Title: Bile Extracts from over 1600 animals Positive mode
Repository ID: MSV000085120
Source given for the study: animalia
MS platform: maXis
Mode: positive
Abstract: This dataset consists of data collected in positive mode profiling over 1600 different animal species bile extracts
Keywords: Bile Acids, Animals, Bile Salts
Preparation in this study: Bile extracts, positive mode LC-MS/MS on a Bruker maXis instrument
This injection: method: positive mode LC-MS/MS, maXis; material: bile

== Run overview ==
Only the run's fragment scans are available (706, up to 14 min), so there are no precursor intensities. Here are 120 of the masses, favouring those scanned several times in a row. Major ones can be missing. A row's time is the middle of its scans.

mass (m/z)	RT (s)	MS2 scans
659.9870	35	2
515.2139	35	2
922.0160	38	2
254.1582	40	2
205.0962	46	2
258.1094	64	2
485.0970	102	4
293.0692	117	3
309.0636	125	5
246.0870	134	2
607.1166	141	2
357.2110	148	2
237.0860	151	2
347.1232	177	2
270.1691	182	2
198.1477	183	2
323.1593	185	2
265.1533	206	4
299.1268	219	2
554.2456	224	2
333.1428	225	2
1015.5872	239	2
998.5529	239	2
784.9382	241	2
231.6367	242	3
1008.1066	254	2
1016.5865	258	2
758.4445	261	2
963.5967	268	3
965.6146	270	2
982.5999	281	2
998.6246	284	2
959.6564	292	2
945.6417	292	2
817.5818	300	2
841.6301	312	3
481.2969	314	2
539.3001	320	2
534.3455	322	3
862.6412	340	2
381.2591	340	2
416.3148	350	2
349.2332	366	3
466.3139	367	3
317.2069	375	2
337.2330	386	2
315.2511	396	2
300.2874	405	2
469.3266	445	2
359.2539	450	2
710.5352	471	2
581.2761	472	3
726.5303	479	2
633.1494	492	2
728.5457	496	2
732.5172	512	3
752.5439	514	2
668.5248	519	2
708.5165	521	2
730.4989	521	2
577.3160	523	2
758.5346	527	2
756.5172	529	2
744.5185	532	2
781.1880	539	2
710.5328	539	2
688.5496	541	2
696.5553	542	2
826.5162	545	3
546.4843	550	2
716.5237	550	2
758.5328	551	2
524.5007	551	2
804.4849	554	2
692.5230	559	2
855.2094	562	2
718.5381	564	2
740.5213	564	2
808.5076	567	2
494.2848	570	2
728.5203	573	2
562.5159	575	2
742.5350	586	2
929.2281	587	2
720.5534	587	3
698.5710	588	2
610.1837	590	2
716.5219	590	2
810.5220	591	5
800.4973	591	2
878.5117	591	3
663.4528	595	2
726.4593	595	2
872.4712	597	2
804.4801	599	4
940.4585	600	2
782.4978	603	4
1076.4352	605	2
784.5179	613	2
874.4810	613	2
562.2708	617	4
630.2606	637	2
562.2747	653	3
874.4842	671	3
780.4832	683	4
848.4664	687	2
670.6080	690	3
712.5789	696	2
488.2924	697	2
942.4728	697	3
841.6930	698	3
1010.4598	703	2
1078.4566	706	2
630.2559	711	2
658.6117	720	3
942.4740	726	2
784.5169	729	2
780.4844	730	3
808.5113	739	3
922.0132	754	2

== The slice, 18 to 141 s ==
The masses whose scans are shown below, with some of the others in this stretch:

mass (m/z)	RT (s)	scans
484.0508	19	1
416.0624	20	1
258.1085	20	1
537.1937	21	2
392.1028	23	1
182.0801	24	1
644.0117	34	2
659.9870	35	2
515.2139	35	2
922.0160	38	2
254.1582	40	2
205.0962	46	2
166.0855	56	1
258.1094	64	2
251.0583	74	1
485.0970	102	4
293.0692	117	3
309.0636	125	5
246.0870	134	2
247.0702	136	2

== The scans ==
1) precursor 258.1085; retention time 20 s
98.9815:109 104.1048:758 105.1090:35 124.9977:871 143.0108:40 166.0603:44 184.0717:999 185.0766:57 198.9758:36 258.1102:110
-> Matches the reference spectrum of Glycero-3-phosphocholine. Formula C8H20NO6P, ion [M+H]+, structure C[N+](C)(C)CCOP(=O)([O-])OCC(O)CO.
Peaks:
  258.1102 C8H21NO6P+ (precursor)
  184.0717 C5H15NO4P+ phosphocholine head group
  166.0603 C5H13NO3P+ from *P(=O)([O-])OCC[N+](C)(C)C
  124.9977 C2H6O4P+ (loss of C6H15NO2)

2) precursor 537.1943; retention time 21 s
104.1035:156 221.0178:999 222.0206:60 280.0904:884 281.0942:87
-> Comes out with scan 1, and the two masses fit one molecule, C8H20NO6P, as [M+H]+ there and [2M+Na]+ here. So this ion is probably C16H40N2NaO12P2+.

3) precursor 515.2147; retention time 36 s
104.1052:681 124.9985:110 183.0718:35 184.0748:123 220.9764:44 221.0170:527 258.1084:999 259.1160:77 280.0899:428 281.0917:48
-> Ion formula C16H41N2O12P2+; adduct and structure open. (p = 0.95).
Peaks:
  259.1160 C12H19O6+
  258.1084 C8H21NO6P+
  184.0748 C12H10NO+
  104.1052 C5H14NO+

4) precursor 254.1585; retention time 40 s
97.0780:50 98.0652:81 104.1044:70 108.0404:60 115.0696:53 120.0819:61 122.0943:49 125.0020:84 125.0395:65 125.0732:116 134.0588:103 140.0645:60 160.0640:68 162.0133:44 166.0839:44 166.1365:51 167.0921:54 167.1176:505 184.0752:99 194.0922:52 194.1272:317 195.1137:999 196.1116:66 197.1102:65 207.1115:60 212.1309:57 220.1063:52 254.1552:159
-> Best ion formula, uncertain: C11H20N5O2+. A better scan would help confirm this.

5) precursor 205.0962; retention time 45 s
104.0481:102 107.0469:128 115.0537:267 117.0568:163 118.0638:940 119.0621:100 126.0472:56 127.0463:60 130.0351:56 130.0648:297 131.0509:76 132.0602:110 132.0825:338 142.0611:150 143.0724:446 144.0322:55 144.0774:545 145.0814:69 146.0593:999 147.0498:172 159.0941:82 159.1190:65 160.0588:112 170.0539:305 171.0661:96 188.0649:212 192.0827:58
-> Best ion formula, uncertain: C11H13N2O2+. A better scan would help confirm this. (p = 0.90).
Peaks:
  146.0593 C9H8NO+ (loss of C2H5NO)
  130.0648 C9H8N+ (loss of C2H5NO2)
  118.0638 C8H8N+ (loss of C3H5NO2)
  115.0537 C9H7+ (loss of C2H6N2O2)
  104.0481 C7H6N+ (loss of C4H7NO2)
Possible structures for C11H12N2O2 [M+H]+ (probability):
  Tryptophan, NC(Cc1c[nH]c2ccccc12)C(=O)O (19%)
  none of these (81%)

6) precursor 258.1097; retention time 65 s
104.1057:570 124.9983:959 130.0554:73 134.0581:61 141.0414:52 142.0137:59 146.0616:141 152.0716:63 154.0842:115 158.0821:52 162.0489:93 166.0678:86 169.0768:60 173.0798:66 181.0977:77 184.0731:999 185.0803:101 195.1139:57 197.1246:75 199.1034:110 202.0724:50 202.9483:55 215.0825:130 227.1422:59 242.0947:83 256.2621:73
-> Ion formula C8H21NO6P+; adduct and structure open. (p = 1.00).
Peaks:
  184.0731 C5H15NO4P+ (loss of C3H6O2)
  181.0977 C7H18O3P+ (loss of CH3NO3)
  154.0842 C8H12NO2+
  134.0581 C8H8NO+
  124.9983 C2H6O4P+ (loss of C6H15NO2)
  104.1057 C5H14NO+ (loss of C3H7O5P)

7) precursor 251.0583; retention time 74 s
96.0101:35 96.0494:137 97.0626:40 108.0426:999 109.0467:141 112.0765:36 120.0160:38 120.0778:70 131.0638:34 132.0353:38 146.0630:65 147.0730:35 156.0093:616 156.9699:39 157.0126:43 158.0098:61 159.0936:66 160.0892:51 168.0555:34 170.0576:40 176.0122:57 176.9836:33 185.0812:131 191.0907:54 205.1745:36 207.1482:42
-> Tentatively Sulfadiazine, Nc1ccc(S(=O)(=O)Nc2ncccn2)cc1 (C10H10N4O2S, [M+H]+). (p = 0.68). Likely class: Benzene and substituted derivatives.
Peaks:
  191.0907 C9H11N4O+ (loss of COS)
  185.0812 C10H9N4+ (loss of H2O2S)
Possible structures for C10H10N4O2S [M+H]+ (probability):
  Sulfadiazine, Nc1ccc(S(=O)(=O)Nc2ncccn2)cc1 (68%)
  4-amino-N-pyrazin-2-ylbenzenesulfonamide, Nc1ccc(S(=O)(=O)Nc2cnccn2)cc1 (13%)
  none of these (19%)

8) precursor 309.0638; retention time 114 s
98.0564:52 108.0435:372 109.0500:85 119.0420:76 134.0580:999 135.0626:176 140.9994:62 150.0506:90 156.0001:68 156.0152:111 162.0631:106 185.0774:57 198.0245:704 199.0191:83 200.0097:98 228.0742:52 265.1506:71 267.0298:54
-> Likely formula C12H12N4O4S ([M+H]+, ion C12H13N4O4S+). (p = 0.97).
Peaks:
  228.0742 C12H10N3O2+ (loss of H3NO2S)
  150.0506 C3H8N3O4+ (loss of C9H5NS)
  140.9994 C6H5O2S+ (loss of C6H8N4O2)
  108.0435 C6H6NO+
Possible structures for C12H12N4O4S [M+H]+ (probability):
  N-[4-[(6-oxo-1H-pyrimidin-4-yl)sulfamoyl]phenyl]acetamide, CC(=O)Nc1ccc(S(=O)(=O)Nc2cc(=O)[nH]cn2)cc1 (23%)
  N-[4-[(5-hydroxypyrimidin-2-yl)sulfamoyl]phenyl]acetamide, CC(=O)Nc1ccc(S(=O)(=O)Nc2ncc(O)cn2)cc1 (19%)
  N-[4-[(2-oxo-1H-pyrimidin-6-yl)sulfamoyl]phenyl]acetamide, CC(=O)Nc1ccc(S(=O)(=O)Nc2ccnc(=O)[nH]2)cc1 (18%)
  none of these (40%)

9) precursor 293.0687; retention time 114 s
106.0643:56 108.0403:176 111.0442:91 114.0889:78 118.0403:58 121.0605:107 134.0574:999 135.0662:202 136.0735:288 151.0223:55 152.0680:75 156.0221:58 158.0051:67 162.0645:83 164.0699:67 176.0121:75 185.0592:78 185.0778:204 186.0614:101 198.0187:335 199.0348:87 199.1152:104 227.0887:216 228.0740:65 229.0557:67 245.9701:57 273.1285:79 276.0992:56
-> [M+H]+ of C12H12N4O3S, probably N4-Acetylsulfadiazine, CC(=O)Nc1ccc(S(=O)(=O)Nc2ncccn2)cc1. (p = 0.84). Likely class: Benzene and substituted derivatives.
Peaks:
  228.0740 C12H10N3O2+ (loss of H3NOS)
  176.0121 C4H6N3O3S+ (loss of C8H7N)
  164.0699 C9H10NO2+ (loss of C3H3N3OS)
  162.0645 C8H8N3O+ (loss of C4H5NO2S)
  156.0221 C5H6N3OS+ (loss of C7H7NO2)
  135.0662 C6H7N4+ (loss of C6H6O3S)
  118.0403 C6H4N3+ (loss of C6H9NO3S)
  111.0442 C6H7O2+ (loss of C6H6N4OS)
  106.0643 C7H8N+ (loss of C5H5N3O3S)
Possible structures for C12H12N4O3S [M+H]+ (probability):
  N4-Acetylsulfadiazine, CC(=O)Nc1ccc(S(=O)(=O)Nc2ncccn2)cc1 (84%)
  N-[4-(pyrazin-2-ylsulfamoyl)phenyl]acetamide, CC(=O)Nc1ccc(S(=O)(=O)Nc2cnccn2)cc1 (13%)
  none of these (3%)

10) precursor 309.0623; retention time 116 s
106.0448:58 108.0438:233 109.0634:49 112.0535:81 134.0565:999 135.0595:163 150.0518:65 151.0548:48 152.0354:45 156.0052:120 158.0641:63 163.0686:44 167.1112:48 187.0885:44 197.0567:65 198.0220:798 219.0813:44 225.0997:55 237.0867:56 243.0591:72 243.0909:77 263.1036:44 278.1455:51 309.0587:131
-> Likely formula C12H12N4O4S ([M+H]+, ion C12H13N4O4S+).

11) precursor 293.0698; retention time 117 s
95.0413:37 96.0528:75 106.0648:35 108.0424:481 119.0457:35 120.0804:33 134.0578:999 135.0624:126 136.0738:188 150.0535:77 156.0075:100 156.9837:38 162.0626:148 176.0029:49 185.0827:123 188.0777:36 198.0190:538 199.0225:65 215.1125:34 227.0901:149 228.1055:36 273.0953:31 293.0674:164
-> Level 3: C12H12N4O3S | [M+H]+ | N4-Acetylsulfadiazine or isomer | CC(=O)Nc1ccc(S(=O)(=O)Nc2ncccn2)cc1.
Peaks:
  293.0674 C12H13N4O3S+ (precursor)
  227.0901 C12H11N4O+ (loss of H2O2S)
  185.0827 C10H9N4+ (loss of C2H4O3S)
  150.0535 C8H8NO2+ (loss of C4H5N3OS)

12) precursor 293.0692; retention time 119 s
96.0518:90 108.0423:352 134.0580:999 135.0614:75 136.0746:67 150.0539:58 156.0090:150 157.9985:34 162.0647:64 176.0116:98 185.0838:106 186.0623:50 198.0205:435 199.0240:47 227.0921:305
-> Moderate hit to N4-Acetylsulfadiazine, CC(=O)Nc1ccc(S(=O)(=O)Nc2ncccn2)cc1; C12H12N4O3S as [M+H]+. The formula is firmer than the structure.
Peaks:
  227.0921 C12H11N4O+ (loss of H2O2S)
  198.0205 C8H8NO3S+ (loss of C4H5N3)
  162.0647 C8H8N3O+ (loss of C4H5NO2S)
  150.0539 C8H8NO2+ (loss of C4H5N3OS)
  136.0746 C8H10NO+ (loss of C4H3N3O2S)

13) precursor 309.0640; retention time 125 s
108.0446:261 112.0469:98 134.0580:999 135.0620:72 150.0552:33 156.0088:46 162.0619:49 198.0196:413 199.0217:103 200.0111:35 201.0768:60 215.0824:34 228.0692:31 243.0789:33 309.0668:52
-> Likely formula C12H12N4O4S ([M+H]+, ion C12H13N4O4S+). (p = 0.96).
Peaks:
  309.0668 C12H13N4O4S+ (precursor)
  201.0768 C10H9N4O+ (loss of C2H4O3S)
  108.0446 C6H6NO+
Possible structures for C12H12N4O4S [M+H]+ (probability):
  N-[4-[(6-oxo-1H-pyrimidin-4-yl)sulfamoyl]phenyl]acetamide, CC(=O)Nc1ccc(S(=O)(=O)Nc2cc(=O)[nH]cn2)cc1 (23%)
  N-[4-[(5-hydroxypyrimidin-2-yl)sulfamoyl]phenyl]acetamide, CC(=O)Nc1ccc(S(=O)(=O)Nc2ncc(O)cn2)cc1 (19%)
  N-[4-[(2-oxo-1H-pyrimidin-6-yl)sulfamoyl]phenyl]acetamide, CC(=O)Nc1ccc(S(=O)(=O)Nc2ccnc(=O)[nH]2)cc1 (18%)
  none of these (40%)

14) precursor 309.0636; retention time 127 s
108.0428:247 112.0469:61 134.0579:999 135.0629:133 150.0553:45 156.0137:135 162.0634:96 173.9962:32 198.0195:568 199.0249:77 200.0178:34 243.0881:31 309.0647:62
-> Likely formula C12H12N4O4S ([M+H]+, ion C12H13N4O4S+). (p = 0.97). Likely class: Benzene and substituted derivatives.
Peaks:
  309.0647 C12H13N4O4S+ (precursor)
  150.0553 C8H8NO2+ (loss of C4H5N3O2S)
  108.0428 C6H6NO+
Possible structures for C12H12N4O4S [M+H]+ (probability):
  N-[4-[(6-oxo-1H-pyrimidin-4-yl)sulfamoyl]phenyl]acetamide, CC(=O)Nc1ccc(S(=O)(=O)Nc2cc(=O)[nH]cn2)cc1 (23%)
  N-[4-[(5-hydroxypyrimidin-2-yl)sulfamoyl]phenyl]acetamide, CC(=O)Nc1ccc(S(=O)(=O)Nc2ncc(O)cn2)cc1 (19%)
  N-[4-[(2-oxo-1H-pyrimidin-6-yl)sulfamoyl]phenyl]acetamide, CC(=O)Nc1ccc(S(=O)(=O)Nc2ccnc(=O)[nH]2)cc1 (18%)
  none of these (40%)

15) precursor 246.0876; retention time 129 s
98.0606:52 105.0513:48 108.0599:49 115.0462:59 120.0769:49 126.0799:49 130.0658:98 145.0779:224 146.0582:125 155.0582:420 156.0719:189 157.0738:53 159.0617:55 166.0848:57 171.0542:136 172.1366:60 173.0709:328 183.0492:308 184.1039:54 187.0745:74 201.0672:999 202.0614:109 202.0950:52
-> Ion formula C12H12N3O3+; adduct and structure open. A better scan would help confirm this.

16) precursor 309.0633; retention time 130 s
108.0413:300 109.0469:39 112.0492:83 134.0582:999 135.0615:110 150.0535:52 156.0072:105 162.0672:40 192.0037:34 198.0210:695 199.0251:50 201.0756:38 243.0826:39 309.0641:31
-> Likely formula C12H12N4O4S ([M+H]+, ion C12H13N4O4S+). (p = 0.99).
Peaks:
  309.0641 C12H13N4O4S+ (precursor)
  198.0210 C8H8NO3S+ (loss of C4H5N3O)
  150.0535 C8H8NO2+ (loss of C4H5N3O2S)
  134.0582 C8H8NO+ (loss of C4H5N3O3S)
  112.0492 C4H6N3O+ (loss of C8H7NO3S)
Possible structures for C12H12N4O4S [M+H]+ (probability):
  N-[4-[(6-oxo-1H-pyrimidin-4-yl)sulfamoyl]phenyl]acetamide, CC(=O)Nc1ccc(S(=O)(=O)Nc2cc(=O)[nH]cn2)cc1 (23%)
  N-[4-[(5-hydroxypyrimidin-2-yl)sulfamoyl]phenyl]acetamide, CC(=O)Nc1ccc(S(=O)(=O)Nc2ncc(O)cn2)cc1 (19%)
  N-[4-[(2-oxo-1H-pyrimidin-6-yl)sulfamoyl]phenyl]acetamide, CC(=O)Nc1ccc(S(=O)(=O)Nc2ccnc(=O)[nH]2)cc1 (18%)
  none of these (40%)

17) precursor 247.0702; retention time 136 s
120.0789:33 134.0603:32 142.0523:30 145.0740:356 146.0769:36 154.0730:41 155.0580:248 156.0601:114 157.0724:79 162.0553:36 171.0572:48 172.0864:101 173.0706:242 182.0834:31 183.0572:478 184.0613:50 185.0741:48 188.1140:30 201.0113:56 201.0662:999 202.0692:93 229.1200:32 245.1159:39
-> Best ion formula, uncertain: C10H12N2NaO4+. This ion alone may not settle the call.

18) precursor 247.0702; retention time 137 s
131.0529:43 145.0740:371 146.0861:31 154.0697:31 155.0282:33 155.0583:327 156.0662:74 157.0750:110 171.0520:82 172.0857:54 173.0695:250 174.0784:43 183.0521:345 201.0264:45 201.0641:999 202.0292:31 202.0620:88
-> Ion formula C12H11N2O4+; adduct and structure open. (p = 0.94).
Peaks:
  201.0641 C11H9N2O2+ (loss of CH2O2)
  173.0695 C10H9N2O+ (loss of C2H2O3)
  157.0750 C10H9N2+ (loss of C2H2O4)
  155.0583 C10H7N2+ (loss of C2H4O4)
  145.0740 C9H9N2+ (loss of C3H2O4)

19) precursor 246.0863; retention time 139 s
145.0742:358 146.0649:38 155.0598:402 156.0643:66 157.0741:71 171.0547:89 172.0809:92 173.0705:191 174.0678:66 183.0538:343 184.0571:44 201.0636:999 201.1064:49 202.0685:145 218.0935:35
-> Likely formula C12H11N3O3 ([M+H]+, ion C12H12N3O3+). (p = 0.94).
Peaks:
  201.0636 C11H9N2O2+ (loss of CH3NO)
  183.0538 C11H7N2O+ (loss of CH5NO2)
  173.0705 C10H9N2O+ (loss of C2H3NO2)
  171.0547 C10H7N2O+ (loss of C2H5NO2)
  157.0741 C10H9N2+ (loss of C2H3NO3)
  155.0598 C10H7N2+ (loss of C2H5NO3)
  145.0742 C9H9N2+ (loss of C3H3NO3)
Possible structures for C12H11N3O3 [M+H]+ (probability):
  O=CNC(Cc1cnc2ccccc2n1)C(=O)O (in silico) (12%)
  none of these (88%)

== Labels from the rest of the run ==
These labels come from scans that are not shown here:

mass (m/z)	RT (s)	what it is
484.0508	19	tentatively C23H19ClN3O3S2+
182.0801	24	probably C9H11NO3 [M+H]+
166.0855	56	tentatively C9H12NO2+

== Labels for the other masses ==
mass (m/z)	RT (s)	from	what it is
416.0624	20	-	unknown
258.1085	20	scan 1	putatively Glycero-3-phosphocholine, C8H20NO6P [M+H]+
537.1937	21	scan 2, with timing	probably [2M+Na]+ of the molecule that gives 258.1085 (putatively Glycero-3-phosphocholine)
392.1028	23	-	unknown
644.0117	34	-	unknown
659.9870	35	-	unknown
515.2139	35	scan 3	C16H41N2O12P2+
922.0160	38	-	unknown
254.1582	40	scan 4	tentatively C11H20N5O2+
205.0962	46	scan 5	tentatively C11H13N2O2+
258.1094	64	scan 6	C8H21NO6P+
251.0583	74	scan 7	tentatively Sulfadiazine, C10H10N4O2S [M+H]+, often an added standard
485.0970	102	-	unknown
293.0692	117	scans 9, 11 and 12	likely N4-Acetylsulfadiazine, C12H12N4O3S [M+H]+
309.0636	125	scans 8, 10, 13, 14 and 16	probably C12H12N4O4S [M+H]+
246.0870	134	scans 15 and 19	probably C12H11N3O3 [M+H]+
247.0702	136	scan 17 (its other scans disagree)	tentatively C10H12N2NaO4+

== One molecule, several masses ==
- At 20 s, 2 masses probably come from one molecule, putatively Glycero-3-phosphocholine (C8H20NO6P): 258.1085 [M+H]+ and 537.1937 [2M+Na]+.